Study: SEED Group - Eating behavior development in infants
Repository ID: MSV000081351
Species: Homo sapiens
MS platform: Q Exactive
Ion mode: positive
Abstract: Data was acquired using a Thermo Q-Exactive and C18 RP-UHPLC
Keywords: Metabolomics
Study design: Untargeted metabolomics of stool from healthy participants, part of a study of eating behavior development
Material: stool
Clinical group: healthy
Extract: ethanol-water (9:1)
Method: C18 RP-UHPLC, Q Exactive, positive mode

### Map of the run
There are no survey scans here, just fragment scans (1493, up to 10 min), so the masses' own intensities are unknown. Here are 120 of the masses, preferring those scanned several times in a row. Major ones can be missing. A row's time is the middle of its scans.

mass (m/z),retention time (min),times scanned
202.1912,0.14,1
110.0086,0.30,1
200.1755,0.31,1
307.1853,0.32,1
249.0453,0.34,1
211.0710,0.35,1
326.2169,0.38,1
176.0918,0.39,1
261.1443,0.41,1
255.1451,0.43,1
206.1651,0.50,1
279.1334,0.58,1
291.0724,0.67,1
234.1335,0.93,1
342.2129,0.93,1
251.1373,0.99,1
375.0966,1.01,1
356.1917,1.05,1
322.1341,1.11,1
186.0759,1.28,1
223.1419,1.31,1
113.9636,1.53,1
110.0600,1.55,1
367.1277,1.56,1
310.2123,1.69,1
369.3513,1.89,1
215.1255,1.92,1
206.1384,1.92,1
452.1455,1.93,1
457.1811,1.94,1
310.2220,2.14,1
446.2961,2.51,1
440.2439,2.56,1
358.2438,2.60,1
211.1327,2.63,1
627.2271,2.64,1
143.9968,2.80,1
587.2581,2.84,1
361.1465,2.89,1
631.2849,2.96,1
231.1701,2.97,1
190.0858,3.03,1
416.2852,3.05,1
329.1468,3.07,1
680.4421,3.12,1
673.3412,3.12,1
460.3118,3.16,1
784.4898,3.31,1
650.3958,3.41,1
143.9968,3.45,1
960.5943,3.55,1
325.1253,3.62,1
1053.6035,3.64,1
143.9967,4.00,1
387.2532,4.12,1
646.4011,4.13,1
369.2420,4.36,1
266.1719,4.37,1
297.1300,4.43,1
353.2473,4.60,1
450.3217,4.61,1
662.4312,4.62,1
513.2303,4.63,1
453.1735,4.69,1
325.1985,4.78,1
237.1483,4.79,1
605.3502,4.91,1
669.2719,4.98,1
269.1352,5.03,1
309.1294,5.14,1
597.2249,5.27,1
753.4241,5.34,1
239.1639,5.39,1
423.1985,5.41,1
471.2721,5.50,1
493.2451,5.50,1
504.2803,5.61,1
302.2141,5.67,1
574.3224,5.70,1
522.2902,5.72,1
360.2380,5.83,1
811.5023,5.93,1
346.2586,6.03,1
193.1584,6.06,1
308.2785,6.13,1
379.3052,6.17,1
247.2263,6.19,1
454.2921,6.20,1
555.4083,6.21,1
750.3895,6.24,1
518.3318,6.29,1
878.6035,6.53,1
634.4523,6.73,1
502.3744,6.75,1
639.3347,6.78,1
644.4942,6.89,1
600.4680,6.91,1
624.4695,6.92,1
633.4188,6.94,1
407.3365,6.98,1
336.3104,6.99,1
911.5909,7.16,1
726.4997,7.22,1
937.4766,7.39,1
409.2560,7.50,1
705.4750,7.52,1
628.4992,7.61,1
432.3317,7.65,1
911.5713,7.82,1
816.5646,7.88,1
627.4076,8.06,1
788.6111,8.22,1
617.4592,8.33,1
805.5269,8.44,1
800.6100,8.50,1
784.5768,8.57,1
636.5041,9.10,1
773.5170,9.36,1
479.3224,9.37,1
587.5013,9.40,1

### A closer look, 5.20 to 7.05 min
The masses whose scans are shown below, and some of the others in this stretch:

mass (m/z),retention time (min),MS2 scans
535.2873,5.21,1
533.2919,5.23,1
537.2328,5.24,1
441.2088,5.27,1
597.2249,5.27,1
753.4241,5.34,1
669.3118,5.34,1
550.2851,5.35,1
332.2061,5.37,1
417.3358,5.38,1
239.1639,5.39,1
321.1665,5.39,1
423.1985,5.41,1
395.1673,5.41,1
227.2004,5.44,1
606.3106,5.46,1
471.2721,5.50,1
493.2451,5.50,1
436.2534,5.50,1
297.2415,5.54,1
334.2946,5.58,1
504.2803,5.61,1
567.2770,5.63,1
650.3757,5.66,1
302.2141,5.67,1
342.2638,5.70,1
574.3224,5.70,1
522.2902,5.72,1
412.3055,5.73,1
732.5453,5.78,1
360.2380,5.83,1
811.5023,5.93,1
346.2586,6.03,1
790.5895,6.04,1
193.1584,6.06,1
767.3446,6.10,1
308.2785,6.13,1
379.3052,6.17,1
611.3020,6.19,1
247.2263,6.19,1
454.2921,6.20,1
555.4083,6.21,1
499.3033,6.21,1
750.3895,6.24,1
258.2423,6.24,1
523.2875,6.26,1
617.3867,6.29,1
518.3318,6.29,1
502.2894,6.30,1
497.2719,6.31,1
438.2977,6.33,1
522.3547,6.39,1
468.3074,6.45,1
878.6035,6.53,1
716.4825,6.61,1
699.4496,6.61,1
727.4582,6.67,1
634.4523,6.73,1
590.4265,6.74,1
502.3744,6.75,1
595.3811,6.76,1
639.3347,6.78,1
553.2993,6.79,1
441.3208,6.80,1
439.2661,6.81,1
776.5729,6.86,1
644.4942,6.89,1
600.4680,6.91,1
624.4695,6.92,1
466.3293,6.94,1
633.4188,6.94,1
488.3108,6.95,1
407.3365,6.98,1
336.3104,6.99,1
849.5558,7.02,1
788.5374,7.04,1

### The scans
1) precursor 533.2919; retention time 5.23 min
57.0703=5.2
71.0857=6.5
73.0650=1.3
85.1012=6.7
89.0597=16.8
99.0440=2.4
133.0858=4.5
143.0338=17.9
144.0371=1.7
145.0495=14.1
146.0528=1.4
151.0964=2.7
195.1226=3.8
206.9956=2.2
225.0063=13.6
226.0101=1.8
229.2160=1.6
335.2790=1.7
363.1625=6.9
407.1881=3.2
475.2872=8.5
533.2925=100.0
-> C24H46NaO11+; most likely C24H46O11 as [M+Na]+. No structure assigned.
Peak assignments:
  57.0703 C4H9+
  71.0857 C5H11+
  73.0650 C4H9O+
  85.1012 C6H13+
  89.0597 C4H9O2+
  99.0440 C5H7O2+
  143.0338 C6H7O4+
  145.0495 C6H9O4+
  151.0964 C6H15O4+
  195.1226 C8H19O5+
  229.2160 C14H29O2+
  335.2790 C18H39O5+
  363.1625 C14H28NaO9+
  407.1881 C16H32NaO10+
  475.2872 C22H44NaO9+ (loss of C2H2O2)
  533.2925 C24H46NaO11+ precursor
Structure candidates for C24H46O11 [M+Na]+, most likely first:
  CCCCCCCC(=O)OCCOCCOCCOCCOCCOCCOCCOCC(=O)O, p=0.26
  CCCCC(CC)C(=O)OCCOCCOCCOCCOCCOCCOCCOCC(=O)O, p=0.14
  other, p=0.60

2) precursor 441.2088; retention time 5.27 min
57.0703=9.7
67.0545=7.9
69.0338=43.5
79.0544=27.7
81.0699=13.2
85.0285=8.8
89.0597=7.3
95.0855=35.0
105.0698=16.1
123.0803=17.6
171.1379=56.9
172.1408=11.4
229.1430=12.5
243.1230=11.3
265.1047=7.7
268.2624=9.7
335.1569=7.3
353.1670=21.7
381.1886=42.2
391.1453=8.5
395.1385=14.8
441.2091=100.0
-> C20H34NaO9+; most likely C20H34O9 as [M+Na]+. No structure assigned. Class: Carboxylic acids and derivatives.
Peak assignments:
  57.0703 C4H9+
  67.0545 C5H7+
  69.0338 C4H5O+
  79.0544 C6H7+
  81.0699 C6H9+
  85.0285 C4H5O2+
  89.0597 C4H9O2+
  95.0855 C7H11+
  105.0698 C8H9+
  123.0803 C8H11O+
  171.1379 C10H19O2+
  229.1430 C12H21O4+
  243.1230 C12H19O5+
  265.1047 C12H18NaO5+
  381.1886 C18H30NaO7+ (loss of C2H4O2)
  441.2091 C20H34NaO9+ precursor

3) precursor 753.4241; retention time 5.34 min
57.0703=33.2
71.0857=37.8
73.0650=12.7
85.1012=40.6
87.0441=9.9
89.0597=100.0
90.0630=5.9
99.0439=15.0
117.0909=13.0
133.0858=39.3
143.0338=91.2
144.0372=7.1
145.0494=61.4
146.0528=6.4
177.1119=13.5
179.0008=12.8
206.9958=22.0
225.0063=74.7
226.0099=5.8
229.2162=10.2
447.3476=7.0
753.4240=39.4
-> C34H66NaO16+; most likely C34H66O16 as [M+Na]+. No structure assigned. Class: Carboxylic acids and derivatives. This ion alone may not settle the call.
Peak assignments:
  57.0703 C4H9+
  71.0857 C5H11+
  73.0650 C4H9O+
  85.1012 C6H13+
  87.0441 C4H7O2+
  89.0597 C4H9O2+
  99.0439 C5H7O2+
  117.0909 C6H13O2+
  143.0338 C6H7O4+
  145.0494 C6H9O4+
  177.1119 C8H17O4+
  229.2162 C14H29O2+
  753.4240 C34H66NaO16+ precursor

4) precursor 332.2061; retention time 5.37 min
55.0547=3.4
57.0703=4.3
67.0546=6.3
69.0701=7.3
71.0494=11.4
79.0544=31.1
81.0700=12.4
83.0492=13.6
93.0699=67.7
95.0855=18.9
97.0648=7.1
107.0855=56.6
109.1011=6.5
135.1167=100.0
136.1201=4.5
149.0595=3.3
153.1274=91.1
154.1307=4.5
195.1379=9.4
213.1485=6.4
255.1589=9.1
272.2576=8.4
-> C16H30NO6+; most likely C16H26O6 as [M+NH4]+. No structure assigned.
Peak assignments:
  57.0703 C4H9+
  67.0546 C5H7+
  69.0701 C5H9+
  71.0494 C4H7O+
  79.0544 C6H7+
  81.0700 C6H9+
  83.0492 C5H7O+
  93.0699 C7H9+
  95.0855 C7H11+
  97.0648 C6H9O+
  107.0855 C8H11+
  109.1011 C8H13+
  135.1167 C10H15+
  153.1274 C10H17O+
  195.1379 C12H19O2+
  213.1485 C12H21O3+
  255.1589 C14H23O4+ (loss of C2H7NO2)

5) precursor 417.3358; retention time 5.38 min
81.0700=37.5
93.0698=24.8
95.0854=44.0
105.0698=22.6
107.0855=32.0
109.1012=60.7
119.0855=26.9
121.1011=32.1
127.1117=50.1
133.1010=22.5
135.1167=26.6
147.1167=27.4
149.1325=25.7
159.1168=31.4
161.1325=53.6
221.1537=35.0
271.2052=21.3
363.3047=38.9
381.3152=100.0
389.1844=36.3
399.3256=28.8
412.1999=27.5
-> Ion formula C27H45O3+; adduct and structure open. Class: Steroids and steroid derivatives.
Peak assignments:
  81.0700 C6H9+
  93.0698 C7H9+
  95.0854 C7H11+
  105.0698 C8H9+
  107.0855 C8H11+
  109.1012 C8H13+
  119.0855 C9H11+
  121.1011 C9H13+
  127.1117 C8H15O+
  135.1167 C10H15+
  147.1167 C11H15+
  149.1325 C11H17+
  159.1168 C12H15+
  161.1325 C12H17+
  221.1537 C14H21O2+
  271.2052 C19H27O+
  363.3047 C27H39+ (loss of 3 H2O)
  381.3152 C27H41O+ (loss of 2 H2O)
  399.3256 C27H43O2+ (loss of H2O)

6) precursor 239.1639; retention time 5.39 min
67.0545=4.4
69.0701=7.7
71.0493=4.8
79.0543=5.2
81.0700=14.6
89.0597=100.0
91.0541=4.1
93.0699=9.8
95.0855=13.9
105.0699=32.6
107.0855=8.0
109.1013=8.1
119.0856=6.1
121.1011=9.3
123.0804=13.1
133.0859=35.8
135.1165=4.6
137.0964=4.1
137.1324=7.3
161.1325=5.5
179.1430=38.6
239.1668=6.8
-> Ion formula C14H23O3+; adduct and structure open.
Peak assignments:
  67.0545 C5H7+
  69.0701 C5H9+
  71.0493 C4H7O+
  79.0543 C6H7+
  81.0700 C6H9+
  91.0541 C7H7+
  93.0699 C7H9+
  95.0855 C7H11+
  105.0699 C8H9+
  107.0855 C8H11+
  109.1013 C8H13+
  119.0856 C9H11+
  121.1011 C9H13+
  123.0804 C8H11O+
  135.1165 C10H15+
  137.0964 C9H13O+
  137.1324 C10H17+
  161.1325 C12H17+ (loss of C2H6O3)
  179.1430 C12H19O+ (loss of C2H4O2)
  239.1668 C14H23O3+ precursor

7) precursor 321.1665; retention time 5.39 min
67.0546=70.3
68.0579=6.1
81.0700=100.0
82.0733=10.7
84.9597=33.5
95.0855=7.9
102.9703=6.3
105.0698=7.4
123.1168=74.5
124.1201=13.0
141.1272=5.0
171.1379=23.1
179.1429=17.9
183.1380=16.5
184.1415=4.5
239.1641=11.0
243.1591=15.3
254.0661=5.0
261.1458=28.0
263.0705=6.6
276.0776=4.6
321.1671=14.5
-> Ion formula C16H26NaO5+; adduct and structure open. May be an in-source fragment.
Peak assignments:
  67.0546 C5H7+
  81.0700 C6H9+
  95.0855 C7H11+
  105.0698 C8H9+
  123.1168 C9H15+
  141.1272 C9H17O+
  171.1379 C10H19O2+
  179.1429 C12H19O+
  183.1380 C11H19O2+
  239.1641 C14H23O3+ (loss of C2H3NaO2)
  243.1591 C13H23O4+ (loss of C3H3NaO)
  261.1458 C14H22NaO3+ (loss of C2H4O2)
  321.1671 C16H26NaO5+ precursor

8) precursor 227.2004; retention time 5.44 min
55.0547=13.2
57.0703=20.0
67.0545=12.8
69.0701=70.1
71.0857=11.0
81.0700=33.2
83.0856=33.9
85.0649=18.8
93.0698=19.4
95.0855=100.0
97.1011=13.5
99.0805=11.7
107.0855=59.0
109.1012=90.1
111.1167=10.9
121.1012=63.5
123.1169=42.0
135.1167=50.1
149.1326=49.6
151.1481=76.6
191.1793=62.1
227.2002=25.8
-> C14H27O2+; most likely C14H26O2 as [M+H]+. No structure assigned.
Peak assignments:
  55.0547 C4H7+
  57.0703 C4H9+
  67.0545 C5H7+
  69.0701 C5H9+
  71.0857 C5H11+
  81.0700 C6H9+
  83.0856 C6H11+
  85.0649 C5H9O+
  93.0698 C7H9+
  95.0855 C7H11+
  97.1011 C7H13+
  99.0805 C6H11O+
  107.0855 C8H11+
  109.1012 C8H13+
  111.1167 C8H15+
  121.1012 C9H13+
  123.1169 C9H15+
  149.1326 C11H17+
  151.1481 C11H19+ (loss of C3H8O2)
  191.1793 C14H23+ (loss of 2 H2O)
  227.2002 C14H27O2+ precursor

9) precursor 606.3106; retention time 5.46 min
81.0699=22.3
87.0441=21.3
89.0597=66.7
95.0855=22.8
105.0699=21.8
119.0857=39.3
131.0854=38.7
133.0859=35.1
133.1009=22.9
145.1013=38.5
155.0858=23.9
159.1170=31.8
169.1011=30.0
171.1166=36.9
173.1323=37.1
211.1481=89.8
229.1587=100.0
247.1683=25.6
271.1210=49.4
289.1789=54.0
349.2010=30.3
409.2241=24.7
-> Ion formula C28H48NO13+; adduct and structure open.
Peak assignments:
  81.0699 C6H9+
  87.0441 C4H7O2+
  89.0597 C4H9O2+
  95.0855 C7H11+
  105.0699 C8H9+
  119.0857 C9H11+
  131.0854 C10H11+
  145.1013 C11H13+
  155.0858 C12H11+
  159.1170 C12H15+
  169.1011 C13H13+
  171.1166 C13H15+
  173.1323 C13H17+
  211.1481 C16H19+
  229.1587 C16H21O+
  247.1683 C16H23O2+
  271.1210 C16H17NO3+•
  289.1789 C18H25O3+
  349.2010 C20H29O5+
  409.2241 C25H31NO4+•

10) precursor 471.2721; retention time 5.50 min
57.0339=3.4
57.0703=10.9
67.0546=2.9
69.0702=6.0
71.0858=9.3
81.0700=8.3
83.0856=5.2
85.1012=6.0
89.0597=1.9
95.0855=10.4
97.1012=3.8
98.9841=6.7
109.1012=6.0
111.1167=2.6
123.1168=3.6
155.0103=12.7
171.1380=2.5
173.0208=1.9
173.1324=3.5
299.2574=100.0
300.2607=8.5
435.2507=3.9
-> Lipid LPG 15:0 (C21H43O9P, [M+H]+); chains and positions are not fixed.
Peak assignments:
  57.0703 C4H9+
  69.0702 C5H9+
  71.0858 C5H11+
  81.0700 C6H9+
  83.0856 C6H11+
  85.1012 C6H13+
  95.0855 C7H11+
  98.9841 H4O4P+
  109.1012 C8H13+
  155.0103 C3H8O5P+
  299.2574 C18H35O3+

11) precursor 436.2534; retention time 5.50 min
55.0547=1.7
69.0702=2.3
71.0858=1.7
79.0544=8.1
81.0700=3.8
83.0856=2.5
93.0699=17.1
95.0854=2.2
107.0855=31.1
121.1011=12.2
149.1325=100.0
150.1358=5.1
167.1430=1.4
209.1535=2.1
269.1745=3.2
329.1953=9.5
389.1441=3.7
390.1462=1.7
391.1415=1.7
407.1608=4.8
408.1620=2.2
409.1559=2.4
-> C20H38NO9+; most likely C20H34O9 as [M+NH4]+. No structure assigned.
Peak assignments:
  79.0544 C6H7+
  93.0699 C7H9+
  107.0855 C8H11+
  121.1011 C9H13+
  149.1325 C11H17+
  329.1953 C17H29O6+

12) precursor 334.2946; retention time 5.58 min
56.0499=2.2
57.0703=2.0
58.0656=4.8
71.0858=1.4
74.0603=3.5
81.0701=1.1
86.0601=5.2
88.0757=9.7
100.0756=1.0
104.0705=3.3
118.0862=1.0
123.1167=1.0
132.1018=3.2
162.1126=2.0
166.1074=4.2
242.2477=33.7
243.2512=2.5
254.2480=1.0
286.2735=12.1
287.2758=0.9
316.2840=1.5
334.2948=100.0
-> Ion formula C18H40NO4+; adduct and structure open. Class: Organonitrogen compounds.
Peak assignments:
  56.0499 C3H6N+
  57.0703 C4H9+
  58.0656 C3H8N+
  71.0858 C5H11+
  74.0603 C3H8NO+
  86.0601 C4H8NO+
  88.0757 C4H10NO+
  104.0705 C4H10NO2+
  132.1018 C6H14NO2+
  162.1126 C7H16NO3+
  166.1074 C6H16NO4+
  242.2477 C15H32NO+ (loss of C3H8O3)
  286.2735 C17H36NO2+ (loss of CH4O2)
  316.2840 C18H38NO3+ (loss of H2O)
  334.2948 C18H40NO4+ precursor

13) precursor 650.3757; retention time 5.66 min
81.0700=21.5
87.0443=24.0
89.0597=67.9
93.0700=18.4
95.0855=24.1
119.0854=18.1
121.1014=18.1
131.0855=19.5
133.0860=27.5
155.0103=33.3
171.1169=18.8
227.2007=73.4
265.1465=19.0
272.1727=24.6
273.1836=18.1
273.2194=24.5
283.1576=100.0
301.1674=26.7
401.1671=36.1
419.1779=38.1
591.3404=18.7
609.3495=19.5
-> Low-mass fragments fit 171.1169 C13H15+, 131.0855 C10H11+, 121.1014 C9H13+, 119.0854 C9H11+, 95.0855 C7H11+, 93.0700 C7H9+, 89.0597 C4H9O2+, 87.0443 C4H7O2+, 81.0700 C6H9+. Formula: undetermined. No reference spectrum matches.

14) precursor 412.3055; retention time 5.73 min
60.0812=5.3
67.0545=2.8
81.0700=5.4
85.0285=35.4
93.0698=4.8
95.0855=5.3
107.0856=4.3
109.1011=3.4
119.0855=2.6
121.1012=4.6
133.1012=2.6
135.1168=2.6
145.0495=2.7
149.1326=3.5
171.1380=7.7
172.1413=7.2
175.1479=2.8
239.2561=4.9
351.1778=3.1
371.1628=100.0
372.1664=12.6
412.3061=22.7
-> Best ion formula, uncertain: C23H42NO5+. Some main peaks are unassigned, so the spectrum may be mixed.

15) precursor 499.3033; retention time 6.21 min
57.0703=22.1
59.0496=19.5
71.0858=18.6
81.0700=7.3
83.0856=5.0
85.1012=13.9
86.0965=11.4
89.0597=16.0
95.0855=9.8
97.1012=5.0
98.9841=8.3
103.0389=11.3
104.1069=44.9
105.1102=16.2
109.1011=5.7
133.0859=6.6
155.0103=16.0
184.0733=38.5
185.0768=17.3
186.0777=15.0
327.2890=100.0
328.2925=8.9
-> Low-mass fragments fit 109.1011 C8H13+, 104.1069 C5H14NO+, 103.0389 C4H7O3+, 95.0855 C7H11+, 89.0597 C4H9O2+, 86.0965 C5H12N+, 85.1012 C6H13+, 83.0856 C6H11+, 81.0700 C6H9+, 71.0858 C5H11+, 59.0496 C3H7O+, 57.0703 C4H9+. Formula: undetermined. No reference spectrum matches.

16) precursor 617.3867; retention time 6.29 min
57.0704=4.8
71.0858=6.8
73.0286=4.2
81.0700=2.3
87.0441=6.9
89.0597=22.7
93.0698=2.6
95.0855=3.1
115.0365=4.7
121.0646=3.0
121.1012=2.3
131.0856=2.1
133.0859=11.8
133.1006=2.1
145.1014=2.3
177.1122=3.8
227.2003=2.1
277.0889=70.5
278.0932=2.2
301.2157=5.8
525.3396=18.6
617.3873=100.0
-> Low-mass fragments fit 89.0597 C4H9O2+, 87.0441 C4H7O2+, 73.0286 C3H5O2+, 71.0858 C5H11+, 57.0704 C4H9+. Formula: undetermined. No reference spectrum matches.

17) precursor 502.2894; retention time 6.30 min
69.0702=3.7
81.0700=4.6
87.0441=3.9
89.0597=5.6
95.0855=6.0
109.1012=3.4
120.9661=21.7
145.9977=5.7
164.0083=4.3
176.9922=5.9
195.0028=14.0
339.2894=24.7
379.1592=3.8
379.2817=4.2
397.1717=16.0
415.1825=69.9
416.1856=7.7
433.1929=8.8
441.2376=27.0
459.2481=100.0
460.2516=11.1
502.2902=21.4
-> C23H46NNaO7P+; most likely C23H46NO7P as [M+Na]+. No structure assigned. Class: Glycerophospholipids.
Peak assignments:
  81.0700 C6H9+
  89.0597 C4H9O2+
  95.0855 C7H11+
  145.9977 C2H6NNaO3P+
  164.0083 C2H8NNaO4P+
  176.9922 C3H7NaO5P+
  195.0028 C3H9NaO6P+
  339.2894 C21H39O3+
  379.2817 C21H40NaO4+
  441.2376 C21H39NaO6P+ (loss of C2H7NO)
  459.2481 C21H41NaO7P+ (loss of C2H5N)
  502.2902 C23H46NNaO7P+ precursor

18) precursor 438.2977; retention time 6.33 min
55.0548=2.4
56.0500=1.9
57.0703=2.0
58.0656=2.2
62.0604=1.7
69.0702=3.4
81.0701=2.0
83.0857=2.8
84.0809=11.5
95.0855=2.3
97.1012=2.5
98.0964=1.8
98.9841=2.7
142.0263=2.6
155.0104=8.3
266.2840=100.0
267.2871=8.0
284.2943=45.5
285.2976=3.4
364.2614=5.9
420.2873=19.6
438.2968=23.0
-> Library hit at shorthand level: LPE O-16:1 | C21H44NO6P | [M+H]+. Belongs to ether lysophosphatidylethanolamine.
Peak assignments:
  81.0701 C6H9+
  83.0857 C6H11+
  84.0809 C5H10N+
  95.0855 C7H11+
  97.1012 C7H13+
  98.0964 C6H12N+
  98.9841 H4O4P+
  142.0263 C2H9NO4P+
  155.0104 C3H8O5P+
  266.2840 C18H36N+
  284.2943 C18H38NO+
  364.2614 C18H39NO4P+ (loss of C3H6O2)
  420.2873 C21H43NO5P+ (loss of H2O)
  438.2968 C21H45NO6P+ precursor

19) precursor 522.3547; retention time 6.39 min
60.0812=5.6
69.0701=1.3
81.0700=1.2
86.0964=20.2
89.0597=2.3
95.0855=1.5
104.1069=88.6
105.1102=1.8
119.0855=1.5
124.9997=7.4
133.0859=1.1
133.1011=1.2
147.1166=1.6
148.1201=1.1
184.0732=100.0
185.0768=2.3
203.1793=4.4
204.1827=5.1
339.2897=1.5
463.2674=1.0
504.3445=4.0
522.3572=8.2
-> LPC 18:1, C26H52NO7P, [M+H]+; lysophosphatidylcholine by its class-specific fragments.
Peak assignments:
  60.0812 C3H10N+
  86.0964 C5H12N+
  104.1069 C5H14NO+
  124.9997 C2H6O4P+
  184.0732 C5H15NO4P+
  203.1793 C15H23+
  504.3445 C26H51NO6P+ (loss of H2O)
  522.3572 C26H53NO7P+ precursor

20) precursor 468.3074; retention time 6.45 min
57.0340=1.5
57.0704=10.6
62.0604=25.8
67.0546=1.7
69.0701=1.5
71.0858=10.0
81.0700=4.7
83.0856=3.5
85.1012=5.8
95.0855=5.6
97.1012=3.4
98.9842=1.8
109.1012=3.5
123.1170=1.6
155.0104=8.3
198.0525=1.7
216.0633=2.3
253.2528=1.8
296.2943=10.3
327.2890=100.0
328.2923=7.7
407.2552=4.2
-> lysophosphatidylethanolamine; LPE 17:0; C22H46NO7P; [M+H]+.
Peak assignments:
  57.0704 C4H9+
  62.0604 C2H8NO+
  71.0858 C5H11+
  81.0700 C6H9+
  85.1012 C6H13+
  95.0855 C7H11+
  155.0104 C3H8O5P+
  296.2943 C19H38NO+
  327.2890 C20H39O3+
  407.2552 C20H40O6P+ (loss of C2H7NO)

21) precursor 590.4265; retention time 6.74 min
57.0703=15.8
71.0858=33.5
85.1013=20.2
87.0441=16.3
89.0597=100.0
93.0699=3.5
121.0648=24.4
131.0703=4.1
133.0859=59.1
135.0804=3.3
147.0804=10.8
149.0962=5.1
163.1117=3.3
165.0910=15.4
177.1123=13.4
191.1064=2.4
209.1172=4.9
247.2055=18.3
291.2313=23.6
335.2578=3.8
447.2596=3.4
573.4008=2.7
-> [M+NH4]+ of C31H56O9; a weak lead is CCCCCCCCCc1ccc(OCCOCCOCCOCCOCCOCCOCCOCCO)cc1 or something close to it. Class: Phenol ethers.
Peak assignments:
  57.0703 C4H9+
  71.0858 C5H11+
  85.1013 C6H13+
  87.0441 C4H7O2+
  121.0648 C8H9O+
  131.0703 C6H11O3+
  147.0804 C10H11O+
  149.0962 C10H13O+
  165.0910 C10H13O2+
  209.1172 C12H17O3+
  247.2055 C17H27O+
  291.2313 C19H31O2+
Structure candidates for C31H56O9 [M+NH4]+, most likely first:
  CCCCCCCCCc1ccc(OCCOCCOCCOCCOCCOCCOCCOCCO)cc1, p=0.30
  CCCCCCC(C)(C)c1ccc(OCCOCCOCCOCCOCCOCCOCCOCCO)cc1, p=0.20
  other, p=0.50

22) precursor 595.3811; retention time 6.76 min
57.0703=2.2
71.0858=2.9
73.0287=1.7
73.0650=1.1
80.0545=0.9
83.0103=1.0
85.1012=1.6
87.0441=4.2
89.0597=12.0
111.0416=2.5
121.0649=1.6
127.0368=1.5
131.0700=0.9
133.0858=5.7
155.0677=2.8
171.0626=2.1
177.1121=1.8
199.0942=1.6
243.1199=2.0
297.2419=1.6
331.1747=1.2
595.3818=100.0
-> Appears at about the same time as scan 21, and together they fit one molecule, C31H56O9, as [M+NH4]+ there and [M+Na]+ here. So this ion is probably C31H56NaO9+.
Peak assignments:
  57.0703 C4H9+
  71.0858 C5H11+
  73.0287 C3H5O2+
  73.0650 C4H9O+
  83.0103 C2H4NaO2+
  85.1012 C6H13+
  87.0441 C4H7O2+
  111.0416 C4H8NaO2+
  121.0649 C8H9O+
  127.0368 C4H8NaO3+
  131.0700 C6H11O3+
  155.0677 C6H12NaO3+
  171.0626 C6H12NaO4+
  199.0942 C8H16NaO4+
  243.1199 C10H20NaO5+
  297.2419 C18H33O3+
  331.1747 C16H27O7+
  595.3818 C31H56NaO9+ precursor
Structure candidates for C31H56O9 [M+Na]+, most likely first:
  CCCCCCC(C)(C)c1ccc(OCCOCCOCCOCCOCCOCCOCCOCCO)cc1, p=0.20
  CCCCCCCCCc1ccc(OCCOCCOCCOCCOCCOCCOCCOCCO)cc1, p=0.07
  other, p=0.73

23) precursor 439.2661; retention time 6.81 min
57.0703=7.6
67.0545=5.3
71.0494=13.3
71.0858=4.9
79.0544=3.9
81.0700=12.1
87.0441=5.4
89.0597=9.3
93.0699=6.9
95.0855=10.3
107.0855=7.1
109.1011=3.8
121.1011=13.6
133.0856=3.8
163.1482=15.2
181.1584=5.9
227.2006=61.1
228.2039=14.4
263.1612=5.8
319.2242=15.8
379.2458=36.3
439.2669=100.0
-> C22H40NaO7+; most likely C22H40O7 as [M+Na]+. No structure assigned.
Peak assignments:
  57.0703 C4H9+
  67.0545 C5H7+
  71.0494 C4H7O+
  71.0858 C5H11+
  79.0544 C6H7+
  81.0700 C6H9+
  87.0441 C4H7O2+
  89.0597 C4H9O2+
  93.0699 C7H9+
  95.0855 C7H11+
  107.0855 C8H11+
  109.1011 C8H13+
  121.1011 C9H13+
  163.1482 C12H19+
  181.1584 C12H21O+
  227.2006 C14H27O2+
  263.1612 C14H24NaO3+
  319.2242 C18H32NaO3+
  379.2458 C20H36NaO5+ (loss of C2H4O2)
  439.2669 C22H40NaO7+ precursor

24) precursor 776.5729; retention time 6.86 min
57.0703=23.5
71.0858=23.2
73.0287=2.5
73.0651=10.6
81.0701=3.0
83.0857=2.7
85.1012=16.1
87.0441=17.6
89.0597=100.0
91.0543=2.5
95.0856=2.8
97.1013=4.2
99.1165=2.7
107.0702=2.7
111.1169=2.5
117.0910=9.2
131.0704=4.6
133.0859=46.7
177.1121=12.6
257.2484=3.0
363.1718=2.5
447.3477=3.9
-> C38H82NO14+; most likely C38H78O14 as [M+NH4]+. No structure assigned. Class: Organooxygen compounds.
Peak assignments:
  57.0703 C4H9+
  71.0858 C5H11+
  73.0651 C4H9O+
  85.1012 C6H13+
  87.0441 C4H7O2+
  89.0597 C4H9O2+
  97.1013 C7H13+
  117.0910 C6H13O2+
  131.0704 C6H11O3+
  177.1121 C8H17O4+
Structure candidates for C38H78O14 [M+NH4]+, most likely first:
  CCCCCCCCCCCCOCCOCCOCCOCCOCCOCCOCCOCCOCCOCCOCCOCCOCCO, p=0.47
  other, p=0.53

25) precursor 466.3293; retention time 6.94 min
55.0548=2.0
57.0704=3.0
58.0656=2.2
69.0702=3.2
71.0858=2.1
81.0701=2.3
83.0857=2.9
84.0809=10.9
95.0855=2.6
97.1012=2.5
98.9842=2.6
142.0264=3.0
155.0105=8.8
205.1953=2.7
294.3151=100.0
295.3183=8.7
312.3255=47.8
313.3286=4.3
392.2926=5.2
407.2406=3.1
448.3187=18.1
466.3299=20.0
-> C23H49NO6P+; most likely C23H48NO6P as [M+H]+. No structure assigned. Class: Glycerophospholipids.
Peak assignments:
  84.0809 C5H10N+
  155.0105 C3H8O5P+
  294.3151 C20H40N+
  312.3255 C20H42NO+
  392.2926 C20H43NO4P+ (loss of C3H6O2)
  448.3187 C23H47NO5P+ (loss of H2O)
  466.3299 C23H49NO6P+ precursor

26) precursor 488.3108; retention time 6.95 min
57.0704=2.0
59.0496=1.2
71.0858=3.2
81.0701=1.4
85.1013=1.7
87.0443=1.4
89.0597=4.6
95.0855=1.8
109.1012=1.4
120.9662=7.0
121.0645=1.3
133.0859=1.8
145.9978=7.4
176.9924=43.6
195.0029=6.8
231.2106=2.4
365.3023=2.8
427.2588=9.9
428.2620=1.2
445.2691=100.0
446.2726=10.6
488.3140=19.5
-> Elutes with scan 25, and together they fit one molecule, C23H48NO6P, as [M+H]+ there and [M+Na]+ here. Likely the lipid LPE O-18:1 (C23H48NO6P, [M+Na]+).
Peak assignments:
  145.9978 C2H6NNaO3P+
  176.9924 C3H7NaO5P+
  195.0029 C3H9NaO6P+
  427.2588 C21H41NaO5P+ (loss of C2H7NO)
  445.2691 C21H43NaO6P+ (loss of C2H5N)
  488.3140 C23H48NNaO6P+ precursor

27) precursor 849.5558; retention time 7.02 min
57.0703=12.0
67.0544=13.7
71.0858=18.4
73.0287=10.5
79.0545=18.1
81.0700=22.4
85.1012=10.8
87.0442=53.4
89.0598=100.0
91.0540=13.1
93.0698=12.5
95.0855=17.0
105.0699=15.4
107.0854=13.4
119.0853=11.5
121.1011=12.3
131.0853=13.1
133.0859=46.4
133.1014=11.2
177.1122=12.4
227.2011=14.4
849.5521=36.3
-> Low-mass fragments fit 131.0853 C10H11+, 121.1011 C9H13+, 119.0853 C9H11+, 107.0854 C8H11+, 105.0699 C8H9+, 95.0855 C7H11+, 93.0698 C7H9+, 91.0540 C7H7+, 89.0598 C4H9O2+, 87.0442 C4H7O2+, 85.1012 C6H13+, 81.0700 C6H9+, 79.0545 C6H7+, 73.0287 C3H5O2+, 71.0858 C5H11+, 67.0544 C5H7+, 57.0703 C4H9+. Formula: undetermined. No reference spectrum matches.

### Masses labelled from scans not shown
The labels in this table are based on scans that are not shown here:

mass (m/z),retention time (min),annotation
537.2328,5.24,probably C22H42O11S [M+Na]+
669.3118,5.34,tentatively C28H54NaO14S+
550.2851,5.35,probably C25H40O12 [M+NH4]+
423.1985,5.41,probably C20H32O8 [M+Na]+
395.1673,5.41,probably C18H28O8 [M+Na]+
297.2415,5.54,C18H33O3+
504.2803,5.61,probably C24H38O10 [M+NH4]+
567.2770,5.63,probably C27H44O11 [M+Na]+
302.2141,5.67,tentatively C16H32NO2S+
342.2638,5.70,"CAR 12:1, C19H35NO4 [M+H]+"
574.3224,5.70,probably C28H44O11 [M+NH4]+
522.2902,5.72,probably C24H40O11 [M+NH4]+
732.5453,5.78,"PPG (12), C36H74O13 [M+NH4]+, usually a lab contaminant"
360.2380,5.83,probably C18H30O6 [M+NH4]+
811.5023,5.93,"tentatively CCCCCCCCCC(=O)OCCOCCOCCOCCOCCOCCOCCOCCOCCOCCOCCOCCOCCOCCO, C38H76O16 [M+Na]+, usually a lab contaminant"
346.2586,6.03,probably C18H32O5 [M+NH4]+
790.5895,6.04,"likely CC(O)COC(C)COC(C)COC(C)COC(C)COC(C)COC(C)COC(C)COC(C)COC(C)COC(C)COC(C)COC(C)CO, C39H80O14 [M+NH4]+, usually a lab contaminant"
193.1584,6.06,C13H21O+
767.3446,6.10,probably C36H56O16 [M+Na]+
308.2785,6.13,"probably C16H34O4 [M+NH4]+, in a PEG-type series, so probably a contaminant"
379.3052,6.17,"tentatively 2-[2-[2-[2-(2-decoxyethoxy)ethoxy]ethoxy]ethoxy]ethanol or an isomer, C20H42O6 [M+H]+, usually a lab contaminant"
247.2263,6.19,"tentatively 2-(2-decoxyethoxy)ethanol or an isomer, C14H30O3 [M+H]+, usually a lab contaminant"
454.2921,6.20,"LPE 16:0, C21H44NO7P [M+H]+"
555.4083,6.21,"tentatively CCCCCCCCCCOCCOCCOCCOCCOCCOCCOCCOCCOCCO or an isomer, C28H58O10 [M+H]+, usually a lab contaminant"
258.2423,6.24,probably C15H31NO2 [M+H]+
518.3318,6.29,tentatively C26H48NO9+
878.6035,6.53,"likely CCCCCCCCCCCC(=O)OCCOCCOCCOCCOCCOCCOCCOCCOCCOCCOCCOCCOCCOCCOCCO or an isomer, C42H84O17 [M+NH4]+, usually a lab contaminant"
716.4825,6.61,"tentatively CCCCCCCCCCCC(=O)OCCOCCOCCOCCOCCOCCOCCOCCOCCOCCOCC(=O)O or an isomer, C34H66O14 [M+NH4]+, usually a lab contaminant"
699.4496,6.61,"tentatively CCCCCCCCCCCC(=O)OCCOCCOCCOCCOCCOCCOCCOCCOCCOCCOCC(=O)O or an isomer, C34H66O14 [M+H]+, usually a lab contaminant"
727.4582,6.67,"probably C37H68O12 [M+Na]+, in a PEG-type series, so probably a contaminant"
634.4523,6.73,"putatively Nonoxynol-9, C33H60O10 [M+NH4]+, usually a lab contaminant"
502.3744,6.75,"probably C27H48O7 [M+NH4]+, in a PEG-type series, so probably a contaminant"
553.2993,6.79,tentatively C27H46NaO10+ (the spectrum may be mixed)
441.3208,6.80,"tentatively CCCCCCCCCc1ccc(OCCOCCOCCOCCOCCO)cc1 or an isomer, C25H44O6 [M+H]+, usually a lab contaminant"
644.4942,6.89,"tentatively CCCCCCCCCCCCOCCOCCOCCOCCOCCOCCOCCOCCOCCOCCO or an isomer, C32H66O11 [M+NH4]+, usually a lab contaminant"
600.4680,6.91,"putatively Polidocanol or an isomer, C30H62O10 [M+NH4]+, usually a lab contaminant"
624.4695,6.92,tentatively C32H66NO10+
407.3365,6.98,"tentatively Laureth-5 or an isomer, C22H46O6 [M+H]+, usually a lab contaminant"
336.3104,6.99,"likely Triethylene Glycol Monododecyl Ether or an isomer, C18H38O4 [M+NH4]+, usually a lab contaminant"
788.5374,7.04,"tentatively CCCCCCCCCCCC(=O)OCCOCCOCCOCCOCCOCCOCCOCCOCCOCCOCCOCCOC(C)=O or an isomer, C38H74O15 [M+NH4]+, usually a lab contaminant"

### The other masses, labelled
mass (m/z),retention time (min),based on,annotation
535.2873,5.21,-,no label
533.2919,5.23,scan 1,probably C24H46O11 [M+Na]+
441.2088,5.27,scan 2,probably C20H34O9 [M+Na]+
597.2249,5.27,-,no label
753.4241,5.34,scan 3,probably C34H66O16 [M+Na]+
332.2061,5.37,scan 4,probably C16H26O6 [M+NH4]+
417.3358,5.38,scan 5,C27H45O3+
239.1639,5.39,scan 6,C14H23O3+
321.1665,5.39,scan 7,probably C16H26NaO5+
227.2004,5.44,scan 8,probably C14H26O2 [M+H]+
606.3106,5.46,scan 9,C28H48NO13+
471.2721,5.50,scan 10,"LPG 15:0, C21H43O9P [M+H]+"
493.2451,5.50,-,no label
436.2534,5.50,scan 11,probably C20H34O9 [M+NH4]+
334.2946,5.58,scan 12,C18H40NO4+
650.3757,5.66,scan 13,no label
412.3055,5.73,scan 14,tentatively C23H42NO5+ (the spectrum may be mixed)
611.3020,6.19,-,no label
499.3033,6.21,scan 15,no label
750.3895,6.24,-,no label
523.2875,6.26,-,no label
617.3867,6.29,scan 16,no label
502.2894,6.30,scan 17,probably C23H46NO7P [M+Na]+
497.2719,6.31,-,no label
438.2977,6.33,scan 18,"putatively LPE O-16:1, C21H44NO6P [M+H]+"
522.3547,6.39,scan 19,"LPC 18:1, C26H52NO7P [M+H]+"
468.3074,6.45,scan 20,"LPE 17:0, C22H46NO7P [M+H]+"
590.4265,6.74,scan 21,"tentatively CCCCCCCCCc1ccc(OCCOCCOCCOCCOCCOCCOCCOCCO)cc1 or an isomer, C31H56O9 [M+NH4]+, usually a lab contaminant"
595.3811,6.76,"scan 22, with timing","probably [M+Na]+ of the molecule that gives 590.4265 (tentatively CCCCCCCCCc1ccc(OCCOCCOCCOCCOCCOCCOCCOCCO)cc1 or an isomer), usually a lab contaminant"
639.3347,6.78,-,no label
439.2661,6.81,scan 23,probably C22H40O7 [M+Na]+
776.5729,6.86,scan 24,probably C38H78O14 [M+NH4]+
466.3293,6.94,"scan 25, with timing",probably [M+H]+ of the molecule that gives 488.3108 (likely LPE O-18:1)
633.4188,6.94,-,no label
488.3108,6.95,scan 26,"likely LPE O-18:1, C23H48NO6P [M+Na]+"
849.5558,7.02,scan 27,no label

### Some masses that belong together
- At 6.74 min, 2 masses probably come from one molecule, tentatively CCCCCCCCCc1ccc(OCCOCCOCCOCCOCCOCCOCCOCCO)cc1 or an isomer (C31H56O9), usually a lab contaminant: 590.4265 [M+NH4]+ and 595.3811 [M+Na]+.
- At 6.95 min, 2 masses probably come from one molecule, likely LPE O-18:1 (C23H48NO6P): 488.3108 [M+Na]+ and 466.3293 [M+H]+.